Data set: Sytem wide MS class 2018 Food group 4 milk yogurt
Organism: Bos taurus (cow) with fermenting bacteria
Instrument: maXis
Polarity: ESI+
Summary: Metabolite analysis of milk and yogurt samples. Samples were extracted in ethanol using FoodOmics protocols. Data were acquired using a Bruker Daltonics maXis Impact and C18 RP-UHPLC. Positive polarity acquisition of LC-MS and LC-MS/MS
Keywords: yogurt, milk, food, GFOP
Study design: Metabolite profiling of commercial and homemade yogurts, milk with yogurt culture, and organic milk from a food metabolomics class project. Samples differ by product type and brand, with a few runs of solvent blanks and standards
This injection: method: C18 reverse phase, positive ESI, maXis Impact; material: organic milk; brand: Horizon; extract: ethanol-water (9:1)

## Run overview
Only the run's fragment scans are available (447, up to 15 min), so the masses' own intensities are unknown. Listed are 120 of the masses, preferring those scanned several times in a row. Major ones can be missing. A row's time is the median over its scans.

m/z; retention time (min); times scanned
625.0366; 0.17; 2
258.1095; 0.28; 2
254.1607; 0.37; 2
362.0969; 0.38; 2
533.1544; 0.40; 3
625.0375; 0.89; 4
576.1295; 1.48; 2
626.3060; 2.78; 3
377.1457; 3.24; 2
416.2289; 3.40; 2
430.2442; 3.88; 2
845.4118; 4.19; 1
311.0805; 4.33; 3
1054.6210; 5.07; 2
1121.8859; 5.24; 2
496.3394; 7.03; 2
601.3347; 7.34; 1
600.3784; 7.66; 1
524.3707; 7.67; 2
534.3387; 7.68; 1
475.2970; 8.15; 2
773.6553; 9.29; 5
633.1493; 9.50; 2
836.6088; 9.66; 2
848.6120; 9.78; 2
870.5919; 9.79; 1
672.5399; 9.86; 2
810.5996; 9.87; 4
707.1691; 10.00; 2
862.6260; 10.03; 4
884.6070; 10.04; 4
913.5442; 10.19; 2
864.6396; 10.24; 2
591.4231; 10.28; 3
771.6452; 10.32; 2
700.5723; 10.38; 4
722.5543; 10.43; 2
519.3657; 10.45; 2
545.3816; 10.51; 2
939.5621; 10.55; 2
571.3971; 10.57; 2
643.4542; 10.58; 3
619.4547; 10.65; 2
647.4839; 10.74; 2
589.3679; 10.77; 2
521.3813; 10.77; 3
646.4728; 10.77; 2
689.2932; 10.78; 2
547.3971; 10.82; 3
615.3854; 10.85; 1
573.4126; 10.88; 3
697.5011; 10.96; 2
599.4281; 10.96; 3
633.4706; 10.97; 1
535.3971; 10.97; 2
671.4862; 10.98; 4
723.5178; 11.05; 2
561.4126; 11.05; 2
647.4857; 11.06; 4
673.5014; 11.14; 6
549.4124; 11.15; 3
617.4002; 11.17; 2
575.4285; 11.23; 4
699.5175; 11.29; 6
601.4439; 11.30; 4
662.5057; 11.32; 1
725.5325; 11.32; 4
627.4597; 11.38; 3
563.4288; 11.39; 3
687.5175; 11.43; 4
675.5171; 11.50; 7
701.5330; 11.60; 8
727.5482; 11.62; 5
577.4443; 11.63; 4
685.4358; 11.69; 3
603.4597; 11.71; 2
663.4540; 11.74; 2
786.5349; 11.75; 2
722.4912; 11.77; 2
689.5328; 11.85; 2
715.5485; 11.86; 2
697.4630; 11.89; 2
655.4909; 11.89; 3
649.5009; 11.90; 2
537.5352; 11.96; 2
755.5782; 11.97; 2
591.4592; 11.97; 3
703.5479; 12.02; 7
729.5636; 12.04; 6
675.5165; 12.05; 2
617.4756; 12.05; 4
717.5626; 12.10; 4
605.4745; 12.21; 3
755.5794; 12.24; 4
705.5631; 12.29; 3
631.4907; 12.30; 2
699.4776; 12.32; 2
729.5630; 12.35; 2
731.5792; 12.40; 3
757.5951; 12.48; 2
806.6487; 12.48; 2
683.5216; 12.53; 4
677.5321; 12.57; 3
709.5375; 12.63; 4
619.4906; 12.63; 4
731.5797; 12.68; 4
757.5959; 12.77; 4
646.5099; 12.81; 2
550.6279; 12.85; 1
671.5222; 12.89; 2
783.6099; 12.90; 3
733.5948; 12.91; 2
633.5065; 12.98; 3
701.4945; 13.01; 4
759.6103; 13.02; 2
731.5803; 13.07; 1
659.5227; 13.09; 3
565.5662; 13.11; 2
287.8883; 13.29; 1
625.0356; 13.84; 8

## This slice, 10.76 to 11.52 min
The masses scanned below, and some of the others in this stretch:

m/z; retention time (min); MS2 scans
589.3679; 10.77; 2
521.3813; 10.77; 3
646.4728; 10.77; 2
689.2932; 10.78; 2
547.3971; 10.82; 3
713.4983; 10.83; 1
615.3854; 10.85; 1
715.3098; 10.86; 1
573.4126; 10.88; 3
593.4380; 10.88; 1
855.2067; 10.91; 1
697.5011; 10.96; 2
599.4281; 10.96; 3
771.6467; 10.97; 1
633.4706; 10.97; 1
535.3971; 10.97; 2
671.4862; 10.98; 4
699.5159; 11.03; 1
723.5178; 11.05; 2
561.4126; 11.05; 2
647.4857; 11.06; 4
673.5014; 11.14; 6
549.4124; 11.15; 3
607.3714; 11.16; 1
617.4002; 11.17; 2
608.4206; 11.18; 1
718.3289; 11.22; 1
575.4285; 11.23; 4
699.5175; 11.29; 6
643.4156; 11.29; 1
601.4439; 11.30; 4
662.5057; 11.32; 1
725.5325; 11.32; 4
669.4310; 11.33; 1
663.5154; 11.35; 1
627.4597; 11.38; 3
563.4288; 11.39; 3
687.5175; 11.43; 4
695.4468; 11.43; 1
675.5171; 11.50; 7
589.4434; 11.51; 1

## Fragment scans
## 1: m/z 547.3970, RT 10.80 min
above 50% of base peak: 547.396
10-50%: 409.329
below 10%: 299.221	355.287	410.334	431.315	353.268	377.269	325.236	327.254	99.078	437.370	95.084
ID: Best ion formula, uncertain: C31H56NaO6+.
Assigned peaks:
- m/z 299.221 C17H31O4+
- m/z 327.254 C19H35O4+
- m/z 353.268 C21H37O4+
- m/z 377.269 C23H37O4+
- m/z 547.396 C31H56NaO6+ (precursor)

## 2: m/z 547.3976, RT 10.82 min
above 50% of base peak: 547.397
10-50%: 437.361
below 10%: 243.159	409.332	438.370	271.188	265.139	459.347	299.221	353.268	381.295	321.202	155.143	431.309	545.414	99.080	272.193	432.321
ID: Best ion formula, uncertain: C31H56NaO6+.
Assigned peaks:
- m/z 99.080 C6H11O+
- m/z 155.143 C10H19O+
- m/z 243.159 C13H23O4+
- m/z 265.139 C13H22NaO4+
- m/z 299.221 C17H31O4+
- m/z 321.202 C17H30NaO4+
- m/z 353.268 C21H37O4+
- m/z 381.295 C21H42NaO4+
- m/z 437.361 C27H49O4+
- m/z 459.347 C29H47O4+
- m/z 547.397 C31H56NaO6+ (precursor)

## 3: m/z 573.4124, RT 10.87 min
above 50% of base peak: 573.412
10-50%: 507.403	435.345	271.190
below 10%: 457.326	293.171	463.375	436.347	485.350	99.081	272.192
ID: Best ion formula, uncertain: C33H58NaO6+.
Assigned peaks:
- m/z 271.190 C15H27O4+
- m/z 293.171 C15H26NaO4+
- m/z 457.326 C27H46NaO4+
- m/z 573.412 C33H58NaO6+ (precursor)

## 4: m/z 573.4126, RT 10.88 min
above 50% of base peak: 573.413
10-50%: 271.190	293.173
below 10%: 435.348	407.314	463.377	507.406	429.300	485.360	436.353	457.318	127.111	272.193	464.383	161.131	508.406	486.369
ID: Best ion formula, uncertain: C33H58NaO6+.
Assigned peaks:
- m/z 127.111 C8H15O+
- m/z 161.131 C12H17+
- m/z 271.190 C15H27O4+
- m/z 407.314 C25H43O4+
- m/z 435.348 C27H47O4+
- m/z 463.377 C29H51O4+
- m/z 486.369 C31H50O4+•
- m/z 573.413 C33H58NaO6+ (precursor)

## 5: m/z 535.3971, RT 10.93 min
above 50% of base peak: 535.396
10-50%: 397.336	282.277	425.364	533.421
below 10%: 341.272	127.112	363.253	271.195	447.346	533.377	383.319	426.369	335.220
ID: Ion formula C30H56NaO6+; adduct and structure open. This scan alone may not settle the call.

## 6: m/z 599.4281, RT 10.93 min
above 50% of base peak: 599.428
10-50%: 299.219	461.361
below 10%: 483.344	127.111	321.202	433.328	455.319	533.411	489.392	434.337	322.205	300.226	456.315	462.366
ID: Best ion formula, uncertain: C35H60NaO6+.
Assigned peaks:
- m/z 127.111 C8H15O+
- m/z 321.202 C17H30NaO4+
- m/z 483.344 C29H48NaO4+
- m/z 599.428 C35H60NaO6+ (precursor)

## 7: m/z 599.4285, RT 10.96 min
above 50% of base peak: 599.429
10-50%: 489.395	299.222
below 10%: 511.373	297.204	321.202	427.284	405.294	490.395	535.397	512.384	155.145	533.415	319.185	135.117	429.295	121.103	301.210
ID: Ion formula C35H60NaO6+; adduct and structure open. Class: Glycerolipids.
Assigned peaks:
- m/z 135.117 C10H15+
- m/z 299.222 C17H31O4+
- m/z 321.202 C17H30NaO4+
- m/z 429.295 C25H42NaO4+
- m/z 511.373 C31H52NaO4+
- m/z 533.415 C31H58NaO5+
- m/z 599.429 C35H60NaO6+ (precursor)

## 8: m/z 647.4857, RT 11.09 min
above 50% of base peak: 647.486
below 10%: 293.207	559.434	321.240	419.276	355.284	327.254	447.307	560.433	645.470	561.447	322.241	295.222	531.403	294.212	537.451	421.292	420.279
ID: Best ion formula, uncertain: C37H68NaO7+.
Assigned peaks:
- m/z 293.207 C16H30NaO3+
- m/z 295.222 C16H32NaO3+
- m/z 321.240 C18H34NaO3+
- m/z 327.254 C19H35O4+
- m/z 355.284 C21H39O4+
- m/z 419.276 C23H40NaO5+
- m/z 447.307 C25H44NaO5+
- m/z 531.403 C31H56NaO5+
- m/z 537.451 C33H61O5+
- m/z 647.486 C37H68NaO7+ (precursor)

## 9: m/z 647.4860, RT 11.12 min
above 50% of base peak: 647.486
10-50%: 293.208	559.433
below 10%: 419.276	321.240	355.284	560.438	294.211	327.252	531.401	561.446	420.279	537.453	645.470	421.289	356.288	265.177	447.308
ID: Best ion formula, uncertain: C37H68NaO7+.
Assigned peaks:
- m/z 265.177 C14H26NaO3+
- m/z 293.208 C16H30NaO3+
- m/z 321.240 C18H34NaO3+
- m/z 327.252 C19H35O4+
- m/z 355.284 C21H39O4+
- m/z 419.276 C23H40NaO5+
- m/z 447.308 C25H44NaO5+
- m/z 531.401 C31H56NaO5+
- m/z 561.446 C33H62NaO5+
- m/z 647.486 C37H68NaO7+ (precursor)

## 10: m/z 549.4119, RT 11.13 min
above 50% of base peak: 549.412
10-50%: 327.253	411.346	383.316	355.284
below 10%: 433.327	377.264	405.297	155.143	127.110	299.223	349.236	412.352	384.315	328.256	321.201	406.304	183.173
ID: Best ion formula, uncertain: C31H58NaO6+.
Assigned peaks:
- m/z 155.143 C10H19O+
- m/z 183.173 C12H23O+
- m/z 327.253 C19H35O4+
- m/z 355.284 C21H39O4+
- m/z 377.264 C21H38NaO4+
- m/z 383.316 C23H43O4+
- m/z 405.297 C23H42NaO4+
- m/z 411.346 C25H47O4+
- m/z 433.327 C25H46NaO4+
- m/z 549.412 C31H58NaO6+ (precursor)

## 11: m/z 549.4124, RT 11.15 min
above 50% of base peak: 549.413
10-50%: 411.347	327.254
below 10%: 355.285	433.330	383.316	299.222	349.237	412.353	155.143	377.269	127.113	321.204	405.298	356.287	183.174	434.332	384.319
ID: Best ion formula, uncertain: C31H58NaO6+.
Assigned peaks:
- m/z 155.143 C10H19O+
- m/z 183.174 C12H23O+
- m/z 299.222 C17H31O4+
- m/z 321.204 C17H30NaO4+
- m/z 327.254 C19H35O4+
- m/z 355.285 C21H39O4+
- m/z 383.316 C23H43O4+
- m/z 405.298 C23H42NaO4+
- m/z 411.347 C25H47O4+
- m/z 433.330 C25H46NaO4+
- m/z 549.413 C31H58NaO6+ (precursor)

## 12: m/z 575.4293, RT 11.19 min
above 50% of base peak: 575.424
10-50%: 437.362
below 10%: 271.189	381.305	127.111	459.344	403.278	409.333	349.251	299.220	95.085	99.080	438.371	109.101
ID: Best ion formula, uncertain: C33H60NaO6+.
Assigned peaks:
- m/z 95.085 C7H11+
- m/z 99.080 C6H11O+
- m/z 109.101 C8H13+
- m/z 127.111 C8H15O+
- m/z 271.189 C15H27O4+
- m/z 299.220 C17H31O4+
- m/z 437.362 C27H49O4+
- m/z 459.344 C27H48NaO4+
- m/z 575.424 C33H60NaO6+ (precursor)

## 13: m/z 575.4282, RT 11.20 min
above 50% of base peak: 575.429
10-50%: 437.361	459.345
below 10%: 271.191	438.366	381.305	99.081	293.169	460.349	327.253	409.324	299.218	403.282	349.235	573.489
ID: Best ion formula, uncertain: C33H60NaO6+.
Assigned peaks:
- m/z 99.081 C6H11O+
- m/z 271.191 C15H27O4+
- m/z 299.218 C15H32NaO4+
- m/z 327.253 C19H35O4+
- m/z 349.235 C19H34NaO4+
- m/z 403.282 C23H40NaO4+
- m/z 437.361 C27H49O4+
- m/z 459.345 C27H48NaO4+
- m/z 575.429 C33H60NaO6+ (precursor)

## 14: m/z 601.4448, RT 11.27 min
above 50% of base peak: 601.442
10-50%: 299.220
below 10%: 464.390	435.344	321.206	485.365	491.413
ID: Best ion formula, uncertain: C35H62NaO6+.
Assigned peaks:
- m/z 321.206 C19H29O4+
- m/z 601.442 C35H62NaO6+ (precursor)

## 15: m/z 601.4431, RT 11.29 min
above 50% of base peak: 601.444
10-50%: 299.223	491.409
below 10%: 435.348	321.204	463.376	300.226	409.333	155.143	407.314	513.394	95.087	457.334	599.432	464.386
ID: Ion formula C35H62NaO6+; adduct and structure open. Class: Glycerolipids. This scan alone may not settle the call.
Assigned peaks:
- m/z 155.143 C10H19O+
- m/z 435.348 C27H47O4+
- m/z 464.386 C29H52O4+•
- m/z 491.409 C31H55O4+
- m/z 513.394 C33H53O4+
- m/z 601.444 C35H62NaO6+ (precursor)

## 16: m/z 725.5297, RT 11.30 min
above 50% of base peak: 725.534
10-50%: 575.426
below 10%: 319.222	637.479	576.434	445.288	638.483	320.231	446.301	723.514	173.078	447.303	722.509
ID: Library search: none. Candidate ion formulas, none certain: C40H73N2O9+ 0.11.

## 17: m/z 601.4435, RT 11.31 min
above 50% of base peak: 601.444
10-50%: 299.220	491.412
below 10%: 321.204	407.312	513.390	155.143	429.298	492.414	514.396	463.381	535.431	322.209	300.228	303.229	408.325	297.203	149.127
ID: Best ion formula, uncertain: C35H62NaO6+.
Assigned peaks:
- m/z 155.143 C10H19O+
- m/z 297.203 C15H30NaO4+
- m/z 303.229 C18H32NaO2+
- m/z 429.298 C25H42NaO4+
- m/z 535.431 C31H60NaO5+
- m/z 601.444 C35H62NaO6+ (precursor)

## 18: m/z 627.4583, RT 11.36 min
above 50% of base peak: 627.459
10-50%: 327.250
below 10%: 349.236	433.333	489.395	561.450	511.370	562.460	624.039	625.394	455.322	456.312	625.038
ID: C37H64NaO6+; most likely C37H64O6 as [M+Na]+. No structure assigned. Class: Glycerolipids. This scan alone may not settle the call.
Assigned peaks:
- m/z 327.250 C17H36NaO4+
- m/z 489.395 C31H53O4+
- m/z 562.460 C35H62O5+•
- m/z 627.459 C37H64NaO6+ (precursor)

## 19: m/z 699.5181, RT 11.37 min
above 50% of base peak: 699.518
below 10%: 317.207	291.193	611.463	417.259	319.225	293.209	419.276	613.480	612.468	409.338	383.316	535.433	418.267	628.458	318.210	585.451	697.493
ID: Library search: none. No confident formula.

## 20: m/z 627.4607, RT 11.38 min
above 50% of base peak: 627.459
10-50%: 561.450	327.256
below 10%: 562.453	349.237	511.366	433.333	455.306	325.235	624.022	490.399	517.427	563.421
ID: C37H64NaO6+; most likely C37H64O6 as [M+Na]+. No structure assigned. Class: Glycerolipids. This scan alone may not settle the call.
Assigned peaks:
- m/z 349.237 C21H33O4+
- m/z 627.459 C37H64NaO6+ (precursor)

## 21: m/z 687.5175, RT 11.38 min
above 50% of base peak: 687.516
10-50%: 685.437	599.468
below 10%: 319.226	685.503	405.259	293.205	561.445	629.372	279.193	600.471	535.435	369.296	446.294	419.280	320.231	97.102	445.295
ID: Best ion formula, uncertain: C40H72NaO7+. This scan alone may not settle the call.

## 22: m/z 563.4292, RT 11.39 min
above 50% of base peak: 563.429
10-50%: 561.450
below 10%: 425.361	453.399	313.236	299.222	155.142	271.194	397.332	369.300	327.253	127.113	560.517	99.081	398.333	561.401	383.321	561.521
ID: Ion formula C32H60NaO6+; adduct and structure open. This scan alone may not settle the call.

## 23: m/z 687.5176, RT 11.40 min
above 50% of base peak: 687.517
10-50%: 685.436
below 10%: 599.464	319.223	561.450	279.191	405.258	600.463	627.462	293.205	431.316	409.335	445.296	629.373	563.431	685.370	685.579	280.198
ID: Best ion formula, uncertain: C40H72NaO7+. This scan alone may not settle the call.

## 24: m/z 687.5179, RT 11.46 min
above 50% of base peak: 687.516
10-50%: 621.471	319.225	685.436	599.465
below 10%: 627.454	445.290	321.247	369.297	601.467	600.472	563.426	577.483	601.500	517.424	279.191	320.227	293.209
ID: Best ion formula, uncertain: C40H72NaO7+.
Assigned peaks:
- m/z 279.191 C15H28NaO3+
- m/z 293.209 C16H30NaO3+
- m/z 445.290 C25H42NaO5+
- m/z 517.424 C33H57O4+
- m/z 577.483 C36H65O5+
- m/z 601.500 C35H69O7+
- m/z 687.516 C40H72NaO7+ (precursor)

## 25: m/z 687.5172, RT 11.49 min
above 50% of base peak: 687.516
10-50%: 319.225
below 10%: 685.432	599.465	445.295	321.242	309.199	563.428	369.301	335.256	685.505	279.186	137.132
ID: Best ion formula, uncertain: C40H72NaO7+.
Assigned peaks:
- m/z 137.132 C10H17+
- m/z 321.242 C20H33O3+
- m/z 369.301 C22H41O4+
- m/z 687.516 C40H72NaO7+ (precursor)

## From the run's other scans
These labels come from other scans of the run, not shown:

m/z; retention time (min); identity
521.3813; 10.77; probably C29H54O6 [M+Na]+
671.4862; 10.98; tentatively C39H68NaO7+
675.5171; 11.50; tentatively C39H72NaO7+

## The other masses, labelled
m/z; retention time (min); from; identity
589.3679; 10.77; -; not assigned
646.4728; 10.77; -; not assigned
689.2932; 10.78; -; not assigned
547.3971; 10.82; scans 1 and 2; tentatively C31H56NaO6+
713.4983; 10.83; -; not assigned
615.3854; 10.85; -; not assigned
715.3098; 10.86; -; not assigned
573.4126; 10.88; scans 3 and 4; tentatively C33H58NaO6+
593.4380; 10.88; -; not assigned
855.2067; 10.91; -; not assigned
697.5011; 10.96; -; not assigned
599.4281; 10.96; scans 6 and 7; tentatively C35H60NaO6+
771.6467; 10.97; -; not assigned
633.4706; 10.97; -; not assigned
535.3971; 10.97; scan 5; probably C30H56NaO6+
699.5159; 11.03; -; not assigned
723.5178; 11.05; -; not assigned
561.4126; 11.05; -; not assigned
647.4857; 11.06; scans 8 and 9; tentatively C37H68NaO7+
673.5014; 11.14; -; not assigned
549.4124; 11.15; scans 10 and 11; tentatively C31H58NaO6+
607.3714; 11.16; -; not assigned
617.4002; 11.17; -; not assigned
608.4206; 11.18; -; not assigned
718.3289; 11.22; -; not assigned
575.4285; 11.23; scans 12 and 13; tentatively C33H60NaO6+
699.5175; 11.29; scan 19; not assigned
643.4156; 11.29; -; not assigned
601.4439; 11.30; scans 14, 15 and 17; tentatively C35H62NaO6+
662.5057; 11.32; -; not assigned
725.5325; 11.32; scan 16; not assigned
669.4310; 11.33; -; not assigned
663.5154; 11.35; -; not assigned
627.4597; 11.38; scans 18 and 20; probably C37H64O6 [M+Na]+
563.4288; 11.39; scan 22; probably C32H60NaO6+
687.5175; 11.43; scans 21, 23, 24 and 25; tentatively C40H72NaO7+
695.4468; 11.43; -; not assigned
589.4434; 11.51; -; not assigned